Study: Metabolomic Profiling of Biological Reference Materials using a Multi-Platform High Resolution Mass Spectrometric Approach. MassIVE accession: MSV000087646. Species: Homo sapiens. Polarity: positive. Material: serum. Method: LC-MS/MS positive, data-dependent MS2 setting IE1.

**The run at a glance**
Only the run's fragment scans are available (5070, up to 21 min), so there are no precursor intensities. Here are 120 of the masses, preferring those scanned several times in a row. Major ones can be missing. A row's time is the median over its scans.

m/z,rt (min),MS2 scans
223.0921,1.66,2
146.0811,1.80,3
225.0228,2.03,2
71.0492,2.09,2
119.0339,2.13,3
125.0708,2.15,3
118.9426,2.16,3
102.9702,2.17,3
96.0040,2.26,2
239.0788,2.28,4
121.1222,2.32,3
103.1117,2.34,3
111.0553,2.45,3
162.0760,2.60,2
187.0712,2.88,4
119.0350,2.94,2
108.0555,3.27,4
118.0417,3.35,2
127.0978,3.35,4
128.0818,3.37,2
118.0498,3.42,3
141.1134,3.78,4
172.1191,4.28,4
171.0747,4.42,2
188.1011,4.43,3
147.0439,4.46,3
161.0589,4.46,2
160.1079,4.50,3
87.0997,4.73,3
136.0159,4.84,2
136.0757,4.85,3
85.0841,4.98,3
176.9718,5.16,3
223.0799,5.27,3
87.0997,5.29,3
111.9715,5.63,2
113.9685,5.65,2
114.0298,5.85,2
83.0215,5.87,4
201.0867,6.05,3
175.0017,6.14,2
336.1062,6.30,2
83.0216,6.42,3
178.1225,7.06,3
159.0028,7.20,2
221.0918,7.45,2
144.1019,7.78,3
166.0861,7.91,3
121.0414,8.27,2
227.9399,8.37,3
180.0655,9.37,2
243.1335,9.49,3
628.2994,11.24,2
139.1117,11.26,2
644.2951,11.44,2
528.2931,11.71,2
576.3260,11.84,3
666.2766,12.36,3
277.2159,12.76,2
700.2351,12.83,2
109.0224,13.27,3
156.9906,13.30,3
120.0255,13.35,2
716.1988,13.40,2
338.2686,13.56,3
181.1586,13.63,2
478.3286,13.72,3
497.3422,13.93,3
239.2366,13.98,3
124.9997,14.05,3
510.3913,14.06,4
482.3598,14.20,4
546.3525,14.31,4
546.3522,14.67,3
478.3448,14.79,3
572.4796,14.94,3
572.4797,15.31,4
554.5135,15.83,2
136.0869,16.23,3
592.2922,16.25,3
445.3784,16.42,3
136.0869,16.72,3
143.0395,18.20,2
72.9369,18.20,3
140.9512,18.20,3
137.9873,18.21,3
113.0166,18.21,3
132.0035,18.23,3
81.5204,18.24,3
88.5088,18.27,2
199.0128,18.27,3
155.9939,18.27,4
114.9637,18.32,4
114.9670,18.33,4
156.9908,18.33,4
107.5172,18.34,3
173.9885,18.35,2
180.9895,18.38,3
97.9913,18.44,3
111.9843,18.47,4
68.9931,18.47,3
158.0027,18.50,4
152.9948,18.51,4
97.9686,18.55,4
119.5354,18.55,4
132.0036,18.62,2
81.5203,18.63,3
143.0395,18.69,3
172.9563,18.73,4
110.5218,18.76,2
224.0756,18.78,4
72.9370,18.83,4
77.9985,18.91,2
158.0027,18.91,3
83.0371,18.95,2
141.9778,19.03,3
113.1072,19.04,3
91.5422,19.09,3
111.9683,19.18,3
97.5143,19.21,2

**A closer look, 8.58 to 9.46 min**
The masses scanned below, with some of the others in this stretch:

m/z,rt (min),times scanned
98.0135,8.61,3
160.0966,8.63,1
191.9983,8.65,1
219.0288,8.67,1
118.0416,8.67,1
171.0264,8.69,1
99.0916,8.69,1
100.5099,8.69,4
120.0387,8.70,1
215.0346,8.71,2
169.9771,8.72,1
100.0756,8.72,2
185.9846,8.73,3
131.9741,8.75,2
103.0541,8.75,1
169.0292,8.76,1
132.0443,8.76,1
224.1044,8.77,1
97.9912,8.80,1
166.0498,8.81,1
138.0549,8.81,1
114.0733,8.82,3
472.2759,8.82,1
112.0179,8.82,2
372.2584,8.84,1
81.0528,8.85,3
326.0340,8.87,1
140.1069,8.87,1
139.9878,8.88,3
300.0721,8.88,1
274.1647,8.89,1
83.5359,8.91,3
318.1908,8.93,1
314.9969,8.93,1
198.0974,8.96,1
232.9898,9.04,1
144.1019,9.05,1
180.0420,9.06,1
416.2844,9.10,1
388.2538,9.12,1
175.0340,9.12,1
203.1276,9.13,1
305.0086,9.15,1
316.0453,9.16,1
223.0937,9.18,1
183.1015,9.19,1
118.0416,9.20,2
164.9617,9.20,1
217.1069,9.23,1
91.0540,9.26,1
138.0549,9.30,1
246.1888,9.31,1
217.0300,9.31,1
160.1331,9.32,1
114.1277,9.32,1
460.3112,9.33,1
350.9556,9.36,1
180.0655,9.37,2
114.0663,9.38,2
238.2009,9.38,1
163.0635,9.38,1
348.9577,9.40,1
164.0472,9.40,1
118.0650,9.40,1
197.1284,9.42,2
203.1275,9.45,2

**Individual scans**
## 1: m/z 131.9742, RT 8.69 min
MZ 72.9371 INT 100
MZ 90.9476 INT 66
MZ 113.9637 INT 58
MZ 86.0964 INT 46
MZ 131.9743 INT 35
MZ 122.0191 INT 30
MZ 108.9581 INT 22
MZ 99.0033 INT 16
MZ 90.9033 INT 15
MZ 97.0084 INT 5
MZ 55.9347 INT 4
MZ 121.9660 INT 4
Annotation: Likely inorganic or metal-containing ion. (p = 0.80)

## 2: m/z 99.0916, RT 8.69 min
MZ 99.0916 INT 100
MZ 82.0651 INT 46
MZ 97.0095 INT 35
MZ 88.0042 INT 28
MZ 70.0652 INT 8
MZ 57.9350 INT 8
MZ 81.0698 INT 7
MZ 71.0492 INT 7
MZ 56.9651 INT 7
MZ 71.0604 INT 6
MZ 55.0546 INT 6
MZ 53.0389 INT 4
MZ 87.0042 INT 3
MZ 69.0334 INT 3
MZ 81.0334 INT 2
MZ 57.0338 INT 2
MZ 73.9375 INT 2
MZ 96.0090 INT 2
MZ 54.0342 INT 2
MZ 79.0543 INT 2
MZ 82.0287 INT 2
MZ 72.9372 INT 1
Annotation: Likely formula C5H10N2 ([M+H]+, ion C5H11N2+).

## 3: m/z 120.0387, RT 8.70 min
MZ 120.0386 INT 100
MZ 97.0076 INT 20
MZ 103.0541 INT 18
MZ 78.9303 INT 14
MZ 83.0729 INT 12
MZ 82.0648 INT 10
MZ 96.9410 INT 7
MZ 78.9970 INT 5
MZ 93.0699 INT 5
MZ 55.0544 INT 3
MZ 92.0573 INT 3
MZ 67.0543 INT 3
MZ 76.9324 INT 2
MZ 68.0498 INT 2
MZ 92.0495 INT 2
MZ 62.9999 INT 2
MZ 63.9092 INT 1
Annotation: No confident formula. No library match.

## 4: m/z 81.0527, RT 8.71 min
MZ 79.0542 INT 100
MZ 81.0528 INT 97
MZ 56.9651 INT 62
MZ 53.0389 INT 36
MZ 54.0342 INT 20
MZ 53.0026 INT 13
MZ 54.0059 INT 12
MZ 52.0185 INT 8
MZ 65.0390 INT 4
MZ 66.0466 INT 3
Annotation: No confident formula. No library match.

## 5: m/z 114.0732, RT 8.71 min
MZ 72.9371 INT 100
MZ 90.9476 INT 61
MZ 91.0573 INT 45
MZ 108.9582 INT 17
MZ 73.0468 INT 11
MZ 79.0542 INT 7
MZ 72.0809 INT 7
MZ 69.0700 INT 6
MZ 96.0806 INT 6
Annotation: No confident formula. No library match.

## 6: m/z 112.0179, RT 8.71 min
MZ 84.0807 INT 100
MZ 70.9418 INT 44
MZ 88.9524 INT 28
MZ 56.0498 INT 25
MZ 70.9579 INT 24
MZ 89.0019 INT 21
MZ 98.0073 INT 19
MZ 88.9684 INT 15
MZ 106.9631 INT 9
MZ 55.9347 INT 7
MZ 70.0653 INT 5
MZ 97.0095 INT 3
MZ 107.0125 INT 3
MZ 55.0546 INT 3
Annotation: Likely inorganic or metal-containing ion. (p = 0.80)

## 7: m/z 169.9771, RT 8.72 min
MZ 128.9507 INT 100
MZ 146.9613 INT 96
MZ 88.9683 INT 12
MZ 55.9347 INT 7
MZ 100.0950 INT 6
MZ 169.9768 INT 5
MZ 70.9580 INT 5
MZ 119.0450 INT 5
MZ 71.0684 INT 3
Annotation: Likely inorganic or metal-containing ion. (p = 0.80)

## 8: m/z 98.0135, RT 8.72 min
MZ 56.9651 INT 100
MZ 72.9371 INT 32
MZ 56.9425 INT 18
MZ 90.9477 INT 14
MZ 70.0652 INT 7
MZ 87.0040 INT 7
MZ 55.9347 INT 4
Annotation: Likely inorganic or metal-containing ion. (p = 0.80)

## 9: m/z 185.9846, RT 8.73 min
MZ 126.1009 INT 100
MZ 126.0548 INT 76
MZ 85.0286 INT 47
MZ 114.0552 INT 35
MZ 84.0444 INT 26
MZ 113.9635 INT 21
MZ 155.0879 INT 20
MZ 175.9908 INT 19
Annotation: No confident formula. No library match.

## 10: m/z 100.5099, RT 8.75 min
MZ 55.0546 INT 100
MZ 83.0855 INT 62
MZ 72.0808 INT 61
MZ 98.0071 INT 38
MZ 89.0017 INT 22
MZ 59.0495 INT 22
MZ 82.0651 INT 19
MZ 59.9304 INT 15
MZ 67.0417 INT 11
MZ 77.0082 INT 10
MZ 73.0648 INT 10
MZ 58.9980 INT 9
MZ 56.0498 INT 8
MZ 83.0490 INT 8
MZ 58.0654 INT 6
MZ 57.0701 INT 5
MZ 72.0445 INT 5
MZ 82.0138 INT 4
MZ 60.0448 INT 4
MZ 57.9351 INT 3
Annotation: No confident formula. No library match.

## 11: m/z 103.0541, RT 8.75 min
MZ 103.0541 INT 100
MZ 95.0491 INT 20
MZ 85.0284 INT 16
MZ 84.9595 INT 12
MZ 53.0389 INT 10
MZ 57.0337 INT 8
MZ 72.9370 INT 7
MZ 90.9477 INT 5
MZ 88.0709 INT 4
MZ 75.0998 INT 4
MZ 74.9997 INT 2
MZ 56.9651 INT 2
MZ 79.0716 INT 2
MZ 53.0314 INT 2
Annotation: Composition C8H7+; not identified further. This scan alone may not settle the call.

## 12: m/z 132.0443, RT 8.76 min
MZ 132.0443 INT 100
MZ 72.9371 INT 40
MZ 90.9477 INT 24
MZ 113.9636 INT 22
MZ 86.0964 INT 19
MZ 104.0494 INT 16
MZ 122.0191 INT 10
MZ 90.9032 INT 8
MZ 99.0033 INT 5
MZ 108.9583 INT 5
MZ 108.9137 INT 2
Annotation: Ion formula probably C8H6NO+. The call may need more than this one scan.

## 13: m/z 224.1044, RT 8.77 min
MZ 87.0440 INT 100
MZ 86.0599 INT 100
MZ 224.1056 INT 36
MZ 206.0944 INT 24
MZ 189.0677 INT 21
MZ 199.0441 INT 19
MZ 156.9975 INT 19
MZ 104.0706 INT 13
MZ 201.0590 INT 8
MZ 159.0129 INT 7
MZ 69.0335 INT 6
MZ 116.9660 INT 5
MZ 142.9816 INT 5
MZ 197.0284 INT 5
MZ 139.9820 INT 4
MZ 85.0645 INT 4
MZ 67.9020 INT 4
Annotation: Precursor loses H2O to 206.0944, H2O + NH3 to 189.0677. Candidate ion formulas, none certain: C8H19NO4P+ 0.88. If right, neutral C8H18NO4P, [M+H]+. Under C8H19NO4P+: fragment formulas: 206.0944 C8H17NO3P+, 189.0677 C8H14O3P+, 86.0599 C4H8NO+, 69.0335 C4H5O+. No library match.

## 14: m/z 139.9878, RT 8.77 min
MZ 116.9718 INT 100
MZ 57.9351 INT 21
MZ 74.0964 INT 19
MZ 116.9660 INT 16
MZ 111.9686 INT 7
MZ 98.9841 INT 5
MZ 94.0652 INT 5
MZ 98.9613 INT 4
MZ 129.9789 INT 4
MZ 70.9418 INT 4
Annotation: Likely inorganic or metal-containing ion. (p = 0.80)

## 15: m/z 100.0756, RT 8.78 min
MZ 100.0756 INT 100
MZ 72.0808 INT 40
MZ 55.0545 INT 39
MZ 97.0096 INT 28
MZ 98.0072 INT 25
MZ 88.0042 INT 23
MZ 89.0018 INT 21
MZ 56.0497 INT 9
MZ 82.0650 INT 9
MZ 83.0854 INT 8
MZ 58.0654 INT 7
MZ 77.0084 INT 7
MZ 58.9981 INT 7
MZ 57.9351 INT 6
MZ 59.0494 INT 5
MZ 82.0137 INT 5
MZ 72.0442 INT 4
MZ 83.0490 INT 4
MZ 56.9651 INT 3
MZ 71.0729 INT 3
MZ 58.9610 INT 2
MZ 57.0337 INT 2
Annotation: Composition C5H10NO+; not identified further.

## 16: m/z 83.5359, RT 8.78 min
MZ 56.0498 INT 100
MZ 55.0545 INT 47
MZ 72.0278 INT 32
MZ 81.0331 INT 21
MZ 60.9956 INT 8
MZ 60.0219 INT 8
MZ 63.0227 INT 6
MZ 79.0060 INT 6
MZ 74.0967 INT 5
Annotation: No confident formula. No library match.

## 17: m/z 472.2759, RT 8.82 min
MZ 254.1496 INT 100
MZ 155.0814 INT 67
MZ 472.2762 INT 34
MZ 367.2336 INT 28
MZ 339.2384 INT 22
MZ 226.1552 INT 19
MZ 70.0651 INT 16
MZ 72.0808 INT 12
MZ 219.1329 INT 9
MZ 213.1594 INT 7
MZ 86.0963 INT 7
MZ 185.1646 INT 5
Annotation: Likely formula C21H37N5O7 ([M+H]+, ion C21H38N5O7+). (p = 0.99). Likely class: Polypeptides.
Structure candidates for C21H37N5O7 [M+H]+, most likely first:
- CCC(C)C(NC(=O)C(NC(=O)CNC(=O)C1CCCN1)C(C)C)C(=O)NC(CO)C(=O)O (in silico) 10%
- CC(C)CC(NC(=O)C(NC(=O)CNC(=O)C1CCCN1)C(C)C)C(=O)NC(CO)C(=O)O (in silico) 4%
- other 86%
Annotated peaks:
- 70.0651 = C4H8N+
- 72.0808 = C4H10N+
- 86.0963 = C5H12N+
- 155.0814 = C7H11N2O2+
- 185.1646 = C10H21N2O+
- 213.1594 = C11H21N2O2+
- 226.1552 = C11H20N3O2+
- 254.1496 = C12H20N3O3+
- 367.2336 = C18H31N4O4+
- 472.2762 = C21H38N5O7+ precursor

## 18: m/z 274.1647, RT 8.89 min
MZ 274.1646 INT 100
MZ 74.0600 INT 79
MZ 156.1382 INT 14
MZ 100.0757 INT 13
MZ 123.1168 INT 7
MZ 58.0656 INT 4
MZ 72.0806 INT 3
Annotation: Likely formula C13H23NO5 ([M+H]+, ion C13H24NO5+). (p = 0.99). Likely class: Piperidines.
Structure candidates for C13H23NO5 [M+H]+, most likely first:
- CC1(C)CC(OC(=O)CCC(=O)O)CC(C)(C)N1O 42%
- CC(C(=O)O)C(=O)OC1CC(C)(C)N(O)C(C)(C)C1 17%
- CC1(C)CCC(OC(=O)CCC(=O)O)C(C)(C)N1O 6%
- 1-O-ethyl 2-O-(1-hydroxy-2,2,6,6-tetramethylpiperidin-4-yl), CCOC(=O)C(=O)OC1CC(C)(C)N(O)C(C)(C)C1 5%
- CC1(C)C(O)CCN(OC(=O)CCC(=O)O)C1(C)C 5%
- other 25%
Annotated peaks:
- 58.0656 = C3H8N+
- 74.0600 = C3H8NO+
- 100.0757 = C5H10NO+
- 123.1168 = C9H15+
- 156.1382 = C9H18NO+
- 274.1646 = C13H24NO5+ precursor

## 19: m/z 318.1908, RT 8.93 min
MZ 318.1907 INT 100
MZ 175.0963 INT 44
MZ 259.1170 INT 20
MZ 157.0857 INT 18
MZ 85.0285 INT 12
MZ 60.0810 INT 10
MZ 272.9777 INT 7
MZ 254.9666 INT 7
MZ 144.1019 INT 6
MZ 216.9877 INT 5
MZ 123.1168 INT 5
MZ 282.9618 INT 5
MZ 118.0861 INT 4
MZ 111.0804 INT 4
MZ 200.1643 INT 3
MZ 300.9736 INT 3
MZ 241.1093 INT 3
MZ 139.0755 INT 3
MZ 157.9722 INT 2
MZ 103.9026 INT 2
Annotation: Likely formula C15H27NO6 ([M+H]+, ion C15H28NO6+). (p = 0.97).
Annotated peaks:
- 60.0810 = C3H10N+
- 85.0285 = C4H5O2+
- 111.0804 = C7H11O+
- 118.0861 = C5H12NO2+
- 123.1168 = C9H15+
- 139.0755 = C8H11O2+
- 144.1019 = C7H14NO2+
- 157.0857 = C8H13O3+
- 175.0963 = C8H15O4+
- 200.1643 = C11H22NO2+
- 259.1170 = C12H19O6+ loss of C3H9N
- 318.1907 = C15H28NO6+ precursor

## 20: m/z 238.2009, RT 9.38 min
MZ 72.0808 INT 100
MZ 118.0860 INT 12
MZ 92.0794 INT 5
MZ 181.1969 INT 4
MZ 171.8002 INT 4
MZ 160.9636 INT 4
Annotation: No confident formula. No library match.

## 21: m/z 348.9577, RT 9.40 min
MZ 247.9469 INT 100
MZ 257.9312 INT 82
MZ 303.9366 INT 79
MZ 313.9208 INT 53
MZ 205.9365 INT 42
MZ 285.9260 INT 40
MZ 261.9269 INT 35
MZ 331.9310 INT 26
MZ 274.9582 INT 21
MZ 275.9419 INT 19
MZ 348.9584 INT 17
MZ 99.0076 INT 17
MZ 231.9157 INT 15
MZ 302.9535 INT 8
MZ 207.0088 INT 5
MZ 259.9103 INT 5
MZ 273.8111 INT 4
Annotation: Likely formula C11H10BrClN2O4 ([M+H]+, ion C11H11BrClN2O4+). (p = 0.91).
Annotated peaks:
- 99.0076 = C4H3O3+
- 205.9365 = C6H6BrClN+
- 231.9157 = C7H4BrClNO+
- 247.9469 = C8H8BrClNO+
- 257.9312 = C9H6BrClNO+ loss of C2H5NO3
- 259.9103 = C8H4BrClNO2+ loss of C3H7NO2
- 261.9269 = C8H6BrClNO2+ loss of C3H5NO2
- 274.9582 = C9H9BrClN2O+ loss of C2H2O3
- 275.9419 = C9H8BrClNO2+ loss of C2H3NO2
- 285.9260 = C10H6BrClNO2+ loss of CH5NO2
- 302.9535 = C10H9BrClN2O2+ loss of CH2O2
- 303.9366 = C10H8BrClNO3+ loss of CH3NO
- 313.9208 = C11H6BrClNO3+ loss of H2O + NH3
- 331.9310 = C11H8BrClNO4+ loss of NH3
- 348.9584 = C11H11BrClN2O4+ precursor

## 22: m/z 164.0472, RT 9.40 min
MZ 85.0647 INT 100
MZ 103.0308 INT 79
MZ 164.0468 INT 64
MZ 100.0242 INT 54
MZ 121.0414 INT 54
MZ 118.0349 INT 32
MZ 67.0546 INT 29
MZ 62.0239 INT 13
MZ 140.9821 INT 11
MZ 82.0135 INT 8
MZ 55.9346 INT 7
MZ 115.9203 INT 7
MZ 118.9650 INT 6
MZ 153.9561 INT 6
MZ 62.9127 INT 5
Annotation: Ion formula probably C6H11ClNO2+. (p = 0.51).
Annotated peaks:
- 62.0239 = CH4NO2+
- 67.0546 = C5H7+ loss of CH4ClNO2
- 85.0647 = C5H9O+ loss of CH2ClNO
- 103.0308 = C5H8Cl+ loss of CH3NO2
- 121.0414 = C5H10ClO+ loss of HNCO
- 164.0468 = C6H11ClNO2+ precursor

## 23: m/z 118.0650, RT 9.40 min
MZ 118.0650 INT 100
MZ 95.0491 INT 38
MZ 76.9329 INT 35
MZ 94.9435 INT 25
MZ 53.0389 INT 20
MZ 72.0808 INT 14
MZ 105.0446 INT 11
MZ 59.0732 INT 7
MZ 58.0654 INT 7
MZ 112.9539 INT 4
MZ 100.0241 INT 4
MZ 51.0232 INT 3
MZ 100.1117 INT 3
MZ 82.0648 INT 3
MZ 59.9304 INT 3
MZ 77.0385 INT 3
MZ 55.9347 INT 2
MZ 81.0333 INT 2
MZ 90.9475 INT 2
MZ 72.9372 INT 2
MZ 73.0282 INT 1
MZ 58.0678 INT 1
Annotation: Composition C8H8N+; not identified further.

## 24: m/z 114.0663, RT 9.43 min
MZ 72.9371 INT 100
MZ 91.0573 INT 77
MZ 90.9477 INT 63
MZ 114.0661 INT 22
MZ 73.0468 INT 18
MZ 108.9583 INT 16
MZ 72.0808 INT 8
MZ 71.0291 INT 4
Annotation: Ion formula probably C4H8N3O+. The call may need more than this one scan. Much of the strong signal is not assigned to this ion.

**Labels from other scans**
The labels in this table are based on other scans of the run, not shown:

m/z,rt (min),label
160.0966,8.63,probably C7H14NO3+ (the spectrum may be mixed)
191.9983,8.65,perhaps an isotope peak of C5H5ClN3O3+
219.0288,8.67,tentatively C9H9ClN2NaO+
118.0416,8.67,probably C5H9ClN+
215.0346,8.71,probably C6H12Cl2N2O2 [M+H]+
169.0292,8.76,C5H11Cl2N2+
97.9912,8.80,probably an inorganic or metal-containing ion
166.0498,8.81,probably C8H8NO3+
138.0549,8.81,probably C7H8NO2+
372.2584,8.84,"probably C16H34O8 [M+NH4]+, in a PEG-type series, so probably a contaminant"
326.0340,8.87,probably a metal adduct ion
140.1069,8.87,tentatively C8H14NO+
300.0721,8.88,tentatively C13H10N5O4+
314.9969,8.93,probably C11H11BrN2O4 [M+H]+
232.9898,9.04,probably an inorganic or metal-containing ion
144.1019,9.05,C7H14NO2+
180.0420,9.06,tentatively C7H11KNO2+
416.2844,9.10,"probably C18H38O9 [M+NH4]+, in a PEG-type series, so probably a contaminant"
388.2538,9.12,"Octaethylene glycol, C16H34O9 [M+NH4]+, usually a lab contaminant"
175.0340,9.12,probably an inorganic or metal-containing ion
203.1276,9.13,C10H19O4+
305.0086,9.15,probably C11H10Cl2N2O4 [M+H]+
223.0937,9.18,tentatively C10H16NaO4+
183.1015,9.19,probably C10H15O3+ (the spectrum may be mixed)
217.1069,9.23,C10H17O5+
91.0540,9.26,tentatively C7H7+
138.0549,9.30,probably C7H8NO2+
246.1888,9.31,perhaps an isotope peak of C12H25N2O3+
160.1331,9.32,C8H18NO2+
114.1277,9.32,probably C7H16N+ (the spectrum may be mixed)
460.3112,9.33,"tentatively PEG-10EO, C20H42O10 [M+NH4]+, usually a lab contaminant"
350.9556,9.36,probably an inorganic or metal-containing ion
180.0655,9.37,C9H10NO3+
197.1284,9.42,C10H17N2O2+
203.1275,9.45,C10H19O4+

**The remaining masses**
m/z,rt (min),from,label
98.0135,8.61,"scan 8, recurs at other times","probably an inorganic or metal-containing ion (perhaps background, or a peak's tail)"
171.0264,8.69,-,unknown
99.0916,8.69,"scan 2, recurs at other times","probably C5H10N2 [M+H]+ (perhaps background, or a peak's tail)"
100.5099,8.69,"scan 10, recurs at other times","unknown (perhaps background, or a peak's tail)"
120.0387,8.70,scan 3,unknown
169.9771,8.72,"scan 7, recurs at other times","probably an inorganic or metal-containing ion (perhaps background, or a peak's tail)"
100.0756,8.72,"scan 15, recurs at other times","probably C5H10NO+ (perhaps background, or a peak's tail)"
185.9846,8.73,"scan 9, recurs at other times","unknown (perhaps background, or a peak's tail)"
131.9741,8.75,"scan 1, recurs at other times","probably an inorganic or metal-containing ion (perhaps background, or a peak's tail)"
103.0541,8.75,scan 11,probably C8H7+
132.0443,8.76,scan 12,tentatively C8H6NO+
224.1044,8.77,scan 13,unknown
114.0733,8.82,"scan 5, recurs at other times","unknown (perhaps background, or a peak's tail)"
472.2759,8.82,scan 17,probably C21H37N5O7 [M+H]+
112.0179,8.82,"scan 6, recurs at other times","probably an inorganic or metal-containing ion (perhaps background, or a peak's tail)"
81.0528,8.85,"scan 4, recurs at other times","unknown (perhaps background, or a peak's tail)"
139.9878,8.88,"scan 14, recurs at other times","probably an inorganic or metal-containing ion (perhaps background, or a peak's tail)"
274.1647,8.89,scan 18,probably C13H23NO5 [M+H]+
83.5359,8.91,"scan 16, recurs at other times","unknown (perhaps background, or a peak's tail)"
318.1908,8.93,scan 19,probably C15H27NO6 [M+H]+
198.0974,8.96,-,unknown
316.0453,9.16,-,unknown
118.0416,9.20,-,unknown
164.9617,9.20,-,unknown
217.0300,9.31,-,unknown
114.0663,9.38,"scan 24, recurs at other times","tentatively C4H8N3O+ (the spectrum may be mixed) (perhaps background, or a peak's tail)"
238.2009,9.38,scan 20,unknown
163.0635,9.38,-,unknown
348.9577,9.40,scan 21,probably C11H10BrClN2O4 [M+H]+
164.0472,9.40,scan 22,tentatively C6H11ClNO2+
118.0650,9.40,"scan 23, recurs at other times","probably C8H8N+ (perhaps background, or a peak's tail)"